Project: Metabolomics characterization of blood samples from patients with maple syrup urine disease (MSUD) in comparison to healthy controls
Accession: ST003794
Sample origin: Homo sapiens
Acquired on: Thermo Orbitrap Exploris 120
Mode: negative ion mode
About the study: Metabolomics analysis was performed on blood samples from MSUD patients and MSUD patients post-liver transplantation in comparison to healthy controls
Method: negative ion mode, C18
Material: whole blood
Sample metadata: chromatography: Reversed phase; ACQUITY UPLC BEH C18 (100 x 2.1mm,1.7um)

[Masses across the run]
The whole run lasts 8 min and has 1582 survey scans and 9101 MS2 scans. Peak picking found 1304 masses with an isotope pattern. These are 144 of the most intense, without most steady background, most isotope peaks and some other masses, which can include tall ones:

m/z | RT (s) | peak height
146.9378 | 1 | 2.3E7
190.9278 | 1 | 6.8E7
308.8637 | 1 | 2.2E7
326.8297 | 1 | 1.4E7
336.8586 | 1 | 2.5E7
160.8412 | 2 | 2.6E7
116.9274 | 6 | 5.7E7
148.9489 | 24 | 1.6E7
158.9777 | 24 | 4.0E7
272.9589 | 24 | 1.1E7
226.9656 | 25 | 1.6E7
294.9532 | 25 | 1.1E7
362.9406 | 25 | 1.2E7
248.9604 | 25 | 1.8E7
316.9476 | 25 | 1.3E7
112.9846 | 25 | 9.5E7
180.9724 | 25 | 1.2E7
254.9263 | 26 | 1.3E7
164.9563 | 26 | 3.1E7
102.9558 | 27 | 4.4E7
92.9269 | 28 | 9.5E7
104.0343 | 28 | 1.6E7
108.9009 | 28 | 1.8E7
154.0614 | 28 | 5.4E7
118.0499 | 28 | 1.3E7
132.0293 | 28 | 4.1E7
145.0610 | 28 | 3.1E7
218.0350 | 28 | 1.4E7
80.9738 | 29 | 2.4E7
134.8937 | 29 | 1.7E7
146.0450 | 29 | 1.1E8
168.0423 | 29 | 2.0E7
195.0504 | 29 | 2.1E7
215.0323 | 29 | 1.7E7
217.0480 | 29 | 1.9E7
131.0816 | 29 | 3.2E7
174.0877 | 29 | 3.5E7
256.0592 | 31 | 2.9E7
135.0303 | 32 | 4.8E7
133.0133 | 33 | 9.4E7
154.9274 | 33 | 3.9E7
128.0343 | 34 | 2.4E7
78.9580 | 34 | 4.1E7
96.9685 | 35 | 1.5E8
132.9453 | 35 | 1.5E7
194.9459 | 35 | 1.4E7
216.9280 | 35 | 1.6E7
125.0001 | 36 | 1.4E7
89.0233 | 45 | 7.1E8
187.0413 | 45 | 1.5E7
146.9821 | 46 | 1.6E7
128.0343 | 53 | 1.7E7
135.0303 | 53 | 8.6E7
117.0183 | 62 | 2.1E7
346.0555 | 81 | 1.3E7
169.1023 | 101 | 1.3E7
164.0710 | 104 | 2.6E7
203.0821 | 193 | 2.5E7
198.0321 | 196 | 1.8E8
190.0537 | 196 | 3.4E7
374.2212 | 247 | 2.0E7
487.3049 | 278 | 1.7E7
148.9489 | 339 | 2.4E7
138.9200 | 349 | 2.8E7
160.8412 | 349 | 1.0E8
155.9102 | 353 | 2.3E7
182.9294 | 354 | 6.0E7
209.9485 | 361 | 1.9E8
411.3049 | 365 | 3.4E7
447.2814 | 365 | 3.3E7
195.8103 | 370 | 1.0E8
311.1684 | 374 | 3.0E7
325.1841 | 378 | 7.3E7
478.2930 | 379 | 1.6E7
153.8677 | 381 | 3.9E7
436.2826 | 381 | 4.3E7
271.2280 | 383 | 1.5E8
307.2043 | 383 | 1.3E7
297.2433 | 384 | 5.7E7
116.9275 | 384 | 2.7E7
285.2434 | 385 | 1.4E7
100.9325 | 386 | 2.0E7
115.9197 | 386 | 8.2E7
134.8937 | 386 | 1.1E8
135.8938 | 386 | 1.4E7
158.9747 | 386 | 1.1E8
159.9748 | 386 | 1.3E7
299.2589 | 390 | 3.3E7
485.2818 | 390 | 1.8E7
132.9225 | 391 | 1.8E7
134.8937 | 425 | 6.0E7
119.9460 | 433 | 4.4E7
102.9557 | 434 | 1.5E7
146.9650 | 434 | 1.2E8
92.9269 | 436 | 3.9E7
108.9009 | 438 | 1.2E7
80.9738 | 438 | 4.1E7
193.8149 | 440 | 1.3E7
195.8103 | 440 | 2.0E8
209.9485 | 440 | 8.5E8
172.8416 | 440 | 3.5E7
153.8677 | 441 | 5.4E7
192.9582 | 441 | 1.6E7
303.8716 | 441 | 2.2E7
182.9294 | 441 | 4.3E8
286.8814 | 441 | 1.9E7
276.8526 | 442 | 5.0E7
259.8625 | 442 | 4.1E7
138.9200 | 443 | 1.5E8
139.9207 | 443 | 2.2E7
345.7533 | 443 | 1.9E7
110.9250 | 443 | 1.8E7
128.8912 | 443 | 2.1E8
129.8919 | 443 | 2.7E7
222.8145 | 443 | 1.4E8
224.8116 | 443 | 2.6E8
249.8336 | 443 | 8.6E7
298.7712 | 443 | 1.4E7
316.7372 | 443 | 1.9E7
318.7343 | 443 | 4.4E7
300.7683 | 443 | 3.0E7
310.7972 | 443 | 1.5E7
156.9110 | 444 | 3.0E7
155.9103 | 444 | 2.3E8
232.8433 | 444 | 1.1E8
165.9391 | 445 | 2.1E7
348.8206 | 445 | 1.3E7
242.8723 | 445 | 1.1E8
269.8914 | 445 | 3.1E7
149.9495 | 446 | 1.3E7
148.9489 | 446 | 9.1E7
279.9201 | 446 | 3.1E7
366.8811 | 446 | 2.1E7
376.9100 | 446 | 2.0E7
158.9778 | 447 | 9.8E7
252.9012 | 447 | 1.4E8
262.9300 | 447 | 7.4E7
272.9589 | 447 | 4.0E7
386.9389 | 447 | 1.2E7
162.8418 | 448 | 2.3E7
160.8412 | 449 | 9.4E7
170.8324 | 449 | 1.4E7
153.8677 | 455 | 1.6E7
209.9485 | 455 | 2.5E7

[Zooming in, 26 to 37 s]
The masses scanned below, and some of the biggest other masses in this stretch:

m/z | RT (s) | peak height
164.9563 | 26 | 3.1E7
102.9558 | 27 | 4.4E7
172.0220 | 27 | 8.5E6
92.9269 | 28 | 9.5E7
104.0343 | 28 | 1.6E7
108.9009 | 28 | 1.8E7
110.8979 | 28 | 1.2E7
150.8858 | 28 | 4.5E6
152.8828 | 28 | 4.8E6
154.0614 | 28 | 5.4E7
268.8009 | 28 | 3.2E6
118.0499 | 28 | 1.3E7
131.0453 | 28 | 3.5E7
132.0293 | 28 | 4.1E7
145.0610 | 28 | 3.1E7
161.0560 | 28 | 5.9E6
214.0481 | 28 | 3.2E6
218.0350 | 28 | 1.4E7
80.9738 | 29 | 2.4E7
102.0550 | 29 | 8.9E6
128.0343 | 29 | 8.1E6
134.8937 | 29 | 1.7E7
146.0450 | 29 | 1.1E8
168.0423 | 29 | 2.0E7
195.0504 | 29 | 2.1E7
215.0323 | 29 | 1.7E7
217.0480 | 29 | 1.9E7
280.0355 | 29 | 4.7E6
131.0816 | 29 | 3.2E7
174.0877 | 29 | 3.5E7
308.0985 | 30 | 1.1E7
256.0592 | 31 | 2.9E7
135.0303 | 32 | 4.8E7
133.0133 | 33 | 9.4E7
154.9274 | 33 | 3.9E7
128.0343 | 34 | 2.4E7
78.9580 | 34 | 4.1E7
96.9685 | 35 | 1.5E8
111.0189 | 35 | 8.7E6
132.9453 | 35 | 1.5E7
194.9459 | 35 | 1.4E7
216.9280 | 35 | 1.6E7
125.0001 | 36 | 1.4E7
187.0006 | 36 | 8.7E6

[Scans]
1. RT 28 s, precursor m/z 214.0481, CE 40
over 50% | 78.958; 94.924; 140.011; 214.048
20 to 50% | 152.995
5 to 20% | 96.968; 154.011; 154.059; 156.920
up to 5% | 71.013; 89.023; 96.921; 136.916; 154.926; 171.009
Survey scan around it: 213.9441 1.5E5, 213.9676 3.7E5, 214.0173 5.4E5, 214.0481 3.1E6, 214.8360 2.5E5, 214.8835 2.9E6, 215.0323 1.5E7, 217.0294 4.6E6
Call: Ion formula C5H13NO6P-; adduct and structure open. Class: Glycerophospholipids.
Peak assignments:
  78.958: O3P-
  96.968: H2O4P-
  140.011: C2H7NO4P- loss of C3H6O2
  152.995: C3H6O5P- loss of C2H7NO
  214.048: C5H13NO6P- precursor

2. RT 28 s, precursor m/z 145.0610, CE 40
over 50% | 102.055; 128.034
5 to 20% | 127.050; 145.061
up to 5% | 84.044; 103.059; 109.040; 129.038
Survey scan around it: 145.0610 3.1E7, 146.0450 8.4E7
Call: [M-H]- of C5H10N2O3, probably Glutamine, NC(=O)CCC(N)C(=O)O. Class: Carboxylic acids and derivatives.
Possible structures for C5H10N2O3 [M-H]- (probability):
  Glutamine, NC(=O)CCC(N)C(=O)O: 0.83
  other: 0.17
Peak assignments:
  102.055: C4H8NO2- loss of HNCO
  127.050: C5H7N2O2- loss of H2O
  128.034: C5H6NO3- loss of NH3
  145.061: C5H9N2O3- precursor

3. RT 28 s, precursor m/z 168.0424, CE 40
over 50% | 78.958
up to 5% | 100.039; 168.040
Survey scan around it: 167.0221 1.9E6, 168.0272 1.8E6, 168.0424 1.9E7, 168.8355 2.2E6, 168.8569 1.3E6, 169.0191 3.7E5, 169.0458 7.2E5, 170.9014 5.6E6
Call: Tentatively Demanyl phosphate, CN(C)CCOP(=O)(O)O (C4H12NO4P, [M-H]-). Class: Organic phosphoric acids and derivatives.
Possible structures for C4H12NO4P [M-H]- (probability):
  Demanyl phosphate, CN(C)CCOP(=O)(O)O: 0.67
  other: 0.33
Peak assignments:
  78.958: O3P- loss of C4H11NO
  168.040: C4H11NO4P- precursor

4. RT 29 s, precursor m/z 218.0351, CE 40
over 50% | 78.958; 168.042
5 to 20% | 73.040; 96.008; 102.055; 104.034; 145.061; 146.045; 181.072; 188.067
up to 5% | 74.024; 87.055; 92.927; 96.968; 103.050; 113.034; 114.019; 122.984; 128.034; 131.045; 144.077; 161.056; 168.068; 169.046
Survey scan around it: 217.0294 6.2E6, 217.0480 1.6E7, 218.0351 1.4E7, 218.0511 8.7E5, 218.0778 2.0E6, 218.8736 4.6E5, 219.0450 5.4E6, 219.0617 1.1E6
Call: Tentative formulas, best first: C5H14ClNO4P-, score 0.39. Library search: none.

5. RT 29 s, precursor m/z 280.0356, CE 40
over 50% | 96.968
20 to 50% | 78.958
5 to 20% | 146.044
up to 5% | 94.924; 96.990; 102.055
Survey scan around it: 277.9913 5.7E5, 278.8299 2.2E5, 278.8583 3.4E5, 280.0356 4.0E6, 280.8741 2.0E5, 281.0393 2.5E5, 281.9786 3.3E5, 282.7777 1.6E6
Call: Tentative formulas, best first: C5H16NO8P2-, score 0.66. Under C5H16NO8P2-: fragment formulas: 146.044 C5H8NO4-, 96.968 H2O4P-, 78.958 O3P-. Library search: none.

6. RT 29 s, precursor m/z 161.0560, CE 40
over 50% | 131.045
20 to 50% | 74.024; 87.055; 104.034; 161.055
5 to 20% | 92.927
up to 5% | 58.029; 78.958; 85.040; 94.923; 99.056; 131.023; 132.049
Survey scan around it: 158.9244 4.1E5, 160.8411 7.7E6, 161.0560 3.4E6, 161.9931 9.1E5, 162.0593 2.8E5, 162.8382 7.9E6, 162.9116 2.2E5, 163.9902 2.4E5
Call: [M-H]- of C5H10N2O4; a weak lead is Glycyl-serine, NCC(=O)NC(CO)C(=O)O or something close to it. Class: Carboxylic acids and derivatives. The spectrum may be mixed.
Peak assignments:
  74.024: C2H4NO2- loss of C3H5NO2
  85.040: C3H5N2O- loss of C2H4O3
  87.055: C3H7N2O- loss of C2H2O3
  104.034: C3H6NO3- loss of C2H3NO
  131.045: C4H7N2O3- loss of CH2O
  161.055: C5H9N2O4- precursor

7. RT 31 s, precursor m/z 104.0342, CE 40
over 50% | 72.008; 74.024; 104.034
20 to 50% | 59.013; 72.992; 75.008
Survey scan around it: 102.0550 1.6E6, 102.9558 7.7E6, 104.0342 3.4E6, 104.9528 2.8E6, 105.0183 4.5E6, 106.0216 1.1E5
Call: Likely formula C3H7NO3 ([M-H]-, ion C3H6NO3-).
Possible structures for C3H7NO3 [M-H]- (probability):
  SERINE, NC(CO)C(=O)O: 0.33
  2,3-dihydroxypropanamide, NC(=O)C(O)CO: 0.13
  other: 0.54
Peak assignments:
  59.013: C2H3O2- loss of CH3NO
  72.008: C2H2NO2- loss of CH4O
  72.992: C2HO3- loss of CH5N
  74.024: C2H4NO2- loss of CH2O
  75.008: C2H3O3- loss of CH3N
  104.034: C3H6NO3- precursor

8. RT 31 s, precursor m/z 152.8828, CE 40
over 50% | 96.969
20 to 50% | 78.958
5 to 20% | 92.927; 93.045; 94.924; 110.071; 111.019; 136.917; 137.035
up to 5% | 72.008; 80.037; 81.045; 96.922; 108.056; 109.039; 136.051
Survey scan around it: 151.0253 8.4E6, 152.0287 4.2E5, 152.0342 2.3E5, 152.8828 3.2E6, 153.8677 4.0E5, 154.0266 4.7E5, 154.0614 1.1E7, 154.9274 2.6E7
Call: No formula scored well. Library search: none.

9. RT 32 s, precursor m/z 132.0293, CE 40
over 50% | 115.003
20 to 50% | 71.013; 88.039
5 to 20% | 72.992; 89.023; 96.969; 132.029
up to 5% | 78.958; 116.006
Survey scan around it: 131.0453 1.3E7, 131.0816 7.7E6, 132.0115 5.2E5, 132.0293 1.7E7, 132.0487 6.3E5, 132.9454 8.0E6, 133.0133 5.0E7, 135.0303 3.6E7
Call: [M-H]- of C4H7NO4; a weak lead is Aspartic acid, NC(CC(=O)O)C(=O)O or something close to it.
Possible structures for C4H7NO4 [M-H]- (probability):
  Aspartic acid, NC(CC(=O)O)C(=O)O: 0.48
  4-amino-2-hydroxy-4-oxobutanoic acid, NC(=O)CC(O)C(=O)O: 0.09
  other: 0.43
Peak assignments:
  71.013: C3H3O2- loss of CH3NO2
  72.992: C2HO3- loss of C2H5NO
  88.039: C3H6NO2- loss of CO2
  89.023: C3H5O3- loss of HNCO
  115.003: C4H3O4- loss of NH3
  132.029: C4H6NO4- precursor

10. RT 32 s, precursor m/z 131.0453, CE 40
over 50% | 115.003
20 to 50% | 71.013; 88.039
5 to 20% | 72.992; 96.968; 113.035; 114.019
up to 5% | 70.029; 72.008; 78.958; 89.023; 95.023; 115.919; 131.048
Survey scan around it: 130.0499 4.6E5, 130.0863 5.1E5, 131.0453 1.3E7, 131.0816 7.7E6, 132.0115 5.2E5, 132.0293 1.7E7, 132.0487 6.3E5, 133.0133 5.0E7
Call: Mass differences fit NH3 to 114.019, HNCO to 88.039. No formula scored well. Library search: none.

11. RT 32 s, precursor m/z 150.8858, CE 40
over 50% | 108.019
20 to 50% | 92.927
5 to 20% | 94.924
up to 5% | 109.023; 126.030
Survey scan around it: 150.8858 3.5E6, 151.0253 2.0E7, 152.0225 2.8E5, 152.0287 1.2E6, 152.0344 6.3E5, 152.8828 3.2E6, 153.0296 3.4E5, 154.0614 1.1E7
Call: Likely inorganic or metal-containing ion. This scan alone may not settle the call. The spectrum may be mixed.

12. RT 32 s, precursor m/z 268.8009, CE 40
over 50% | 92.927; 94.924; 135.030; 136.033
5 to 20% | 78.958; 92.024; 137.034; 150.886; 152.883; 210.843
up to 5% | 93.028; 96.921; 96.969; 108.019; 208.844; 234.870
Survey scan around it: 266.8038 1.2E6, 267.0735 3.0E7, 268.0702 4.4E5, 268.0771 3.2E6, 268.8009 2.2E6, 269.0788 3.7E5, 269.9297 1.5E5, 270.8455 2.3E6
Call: Likely inorganic or metal-containing ion. This scan alone may not settle the call. The spectrum may be mixed.

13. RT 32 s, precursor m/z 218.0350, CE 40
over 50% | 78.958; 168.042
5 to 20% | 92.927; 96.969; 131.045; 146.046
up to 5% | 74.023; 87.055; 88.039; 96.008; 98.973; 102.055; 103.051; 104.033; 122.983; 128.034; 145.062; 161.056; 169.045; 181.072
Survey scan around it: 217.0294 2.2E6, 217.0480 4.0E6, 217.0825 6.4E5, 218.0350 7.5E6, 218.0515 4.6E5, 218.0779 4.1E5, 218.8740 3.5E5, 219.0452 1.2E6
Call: Tentative formulas, best first: C5H14ClNO4P-, score 0.40. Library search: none.

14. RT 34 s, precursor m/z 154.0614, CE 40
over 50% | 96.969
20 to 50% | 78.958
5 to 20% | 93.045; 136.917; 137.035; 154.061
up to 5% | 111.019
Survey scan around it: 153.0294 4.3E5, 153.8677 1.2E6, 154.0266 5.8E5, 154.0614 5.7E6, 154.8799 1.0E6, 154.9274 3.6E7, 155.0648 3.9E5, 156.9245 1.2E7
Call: Ion formula C6H8N3O2-; adduct and structure open. Much of the strong signal is not assigned to this ion.

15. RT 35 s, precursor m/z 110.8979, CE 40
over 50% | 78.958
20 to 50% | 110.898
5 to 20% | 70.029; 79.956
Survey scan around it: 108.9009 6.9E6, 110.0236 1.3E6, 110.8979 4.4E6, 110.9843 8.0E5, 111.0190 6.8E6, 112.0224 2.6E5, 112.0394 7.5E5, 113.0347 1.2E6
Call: Likely inorganic or metal-containing ion. The spectrum may be mixed.

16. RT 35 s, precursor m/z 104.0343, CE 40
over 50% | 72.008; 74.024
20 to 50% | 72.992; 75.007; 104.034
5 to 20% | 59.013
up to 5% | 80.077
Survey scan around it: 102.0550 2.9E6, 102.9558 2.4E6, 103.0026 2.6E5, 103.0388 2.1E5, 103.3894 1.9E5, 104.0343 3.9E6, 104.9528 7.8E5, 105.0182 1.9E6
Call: Likely formula C3H7NO3 ([M-H]-, ion C3H6NO3-).
Possible structures for C3H7NO3 [M-H]- (probability):
  SERINE, NC(CO)C(=O)O: 0.33
  2,3-dihydroxypropanamide, NC(=O)C(O)CO: 0.13
  other: 0.54
Peak assignments:
  59.013: C2H3O2- loss of CH3NO
  72.008: C2H2NO2- loss of CH4O
  72.992: C2HO3- loss of CH5N
  74.024: C2H4NO2- loss of CH2O
  75.007: C2H3O3- loss of CH3N
  104.034: C3H6NO3- precursor

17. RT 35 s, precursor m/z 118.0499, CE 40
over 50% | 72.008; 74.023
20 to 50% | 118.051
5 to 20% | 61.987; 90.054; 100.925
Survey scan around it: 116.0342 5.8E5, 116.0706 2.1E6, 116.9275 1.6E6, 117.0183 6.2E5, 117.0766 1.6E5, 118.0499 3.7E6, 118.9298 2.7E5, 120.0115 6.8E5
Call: Mass differences fit C2H6O to 72.008, C4H8 to 61.987. No formula scored well. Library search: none.

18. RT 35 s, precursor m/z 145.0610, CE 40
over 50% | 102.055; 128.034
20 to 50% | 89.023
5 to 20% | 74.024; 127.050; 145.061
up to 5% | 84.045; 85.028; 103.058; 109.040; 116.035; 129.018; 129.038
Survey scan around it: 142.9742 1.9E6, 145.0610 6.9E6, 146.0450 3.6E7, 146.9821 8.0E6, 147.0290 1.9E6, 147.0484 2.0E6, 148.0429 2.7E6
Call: Likely formula C5H10N2O3 ([M-H]-, ion C5H9N2O3-).
Peak assignments:
  74.024: C2H4NO2- loss of C3H5NO
  84.045: C4H6NO- loss of CH3NO2
  89.023: C3H5O3- loss of C2H4N2
  102.055: C4H8NO2- loss of HNCO
  127.050: C5H7N2O2- loss of H2O
  128.034: C5H6NO3- loss of NH3
  145.061: C5H9N2O3- precursor

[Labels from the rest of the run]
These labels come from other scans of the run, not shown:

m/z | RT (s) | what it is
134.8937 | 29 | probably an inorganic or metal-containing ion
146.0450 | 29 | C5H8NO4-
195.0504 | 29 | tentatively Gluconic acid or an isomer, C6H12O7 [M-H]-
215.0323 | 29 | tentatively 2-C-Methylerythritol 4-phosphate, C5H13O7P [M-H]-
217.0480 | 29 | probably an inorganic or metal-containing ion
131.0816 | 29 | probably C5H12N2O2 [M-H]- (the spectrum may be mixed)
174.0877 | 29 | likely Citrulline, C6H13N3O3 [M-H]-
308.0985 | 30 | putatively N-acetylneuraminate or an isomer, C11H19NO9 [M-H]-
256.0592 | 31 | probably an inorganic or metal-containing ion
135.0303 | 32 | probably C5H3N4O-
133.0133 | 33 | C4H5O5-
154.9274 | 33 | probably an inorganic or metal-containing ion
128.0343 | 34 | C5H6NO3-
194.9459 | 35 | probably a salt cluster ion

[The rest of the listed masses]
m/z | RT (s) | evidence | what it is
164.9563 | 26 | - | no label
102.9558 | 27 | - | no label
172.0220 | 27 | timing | probably [M-H+HCOONa]- of the molecule that gives 104.0343 (C3H7NO3)
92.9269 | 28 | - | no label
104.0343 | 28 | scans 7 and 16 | probably C3H7NO3 [M-H]-
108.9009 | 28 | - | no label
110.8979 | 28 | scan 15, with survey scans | probably an isotope peak of 108.9009
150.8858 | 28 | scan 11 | probably an inorganic or metal-containing ion
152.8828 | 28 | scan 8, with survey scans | probably an isotope peak of 150.8858
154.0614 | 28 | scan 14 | probably C6H8N3O2- (the spectrum may be mixed)
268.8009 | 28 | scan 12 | probably an inorganic or metal-containing ion
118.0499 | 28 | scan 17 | no label
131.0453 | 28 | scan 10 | no label
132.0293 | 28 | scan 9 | tentatively Aspartic acid or an isomer, C4H7NO4 [M-H]-
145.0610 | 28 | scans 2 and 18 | likely Glutamine, C5H10N2O3 [M-H]-
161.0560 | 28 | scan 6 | tentatively Glycyl-serine or an isomer, C5H10N2O4 [M-H]- (the spectrum may be mixed)
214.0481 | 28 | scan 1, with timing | probably [M+HCOO]- of the molecule that gives 168.0423 (tentatively Demanyl phosphate)
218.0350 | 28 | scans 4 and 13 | no label
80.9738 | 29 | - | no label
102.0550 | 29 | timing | probably an in-source fragment of the molecule that gives 145.0610 (likely Glutamine)
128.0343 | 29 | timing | probably an in-source fragment of the molecule that gives 145.0610 (likely Glutamine)
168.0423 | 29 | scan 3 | tentatively Demanyl phosphate, C4H12NO4P [M-H]-
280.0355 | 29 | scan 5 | no label
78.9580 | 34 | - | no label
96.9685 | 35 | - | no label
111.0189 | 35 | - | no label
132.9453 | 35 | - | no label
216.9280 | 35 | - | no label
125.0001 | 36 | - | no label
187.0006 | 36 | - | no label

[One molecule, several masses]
- At 28 s, 2 masses probably come from one molecule, C3H7NO3: 104.0343 [M-H]- and 172.0220 [M-H+HCOONa]-.
- At 28 s, 3 masses probably come from one molecule, likely Glutamine (C5H10N2O3): 145.0610 [M-H]-, 102.0550 fragment and 128.0343 fragment.
- At 29 s, 2 masses probably come from one molecule, tentatively Demanyl phosphate (C4H12NO4P): 168.0423 [M-H]- and 214.0481 [M+HCOO]-.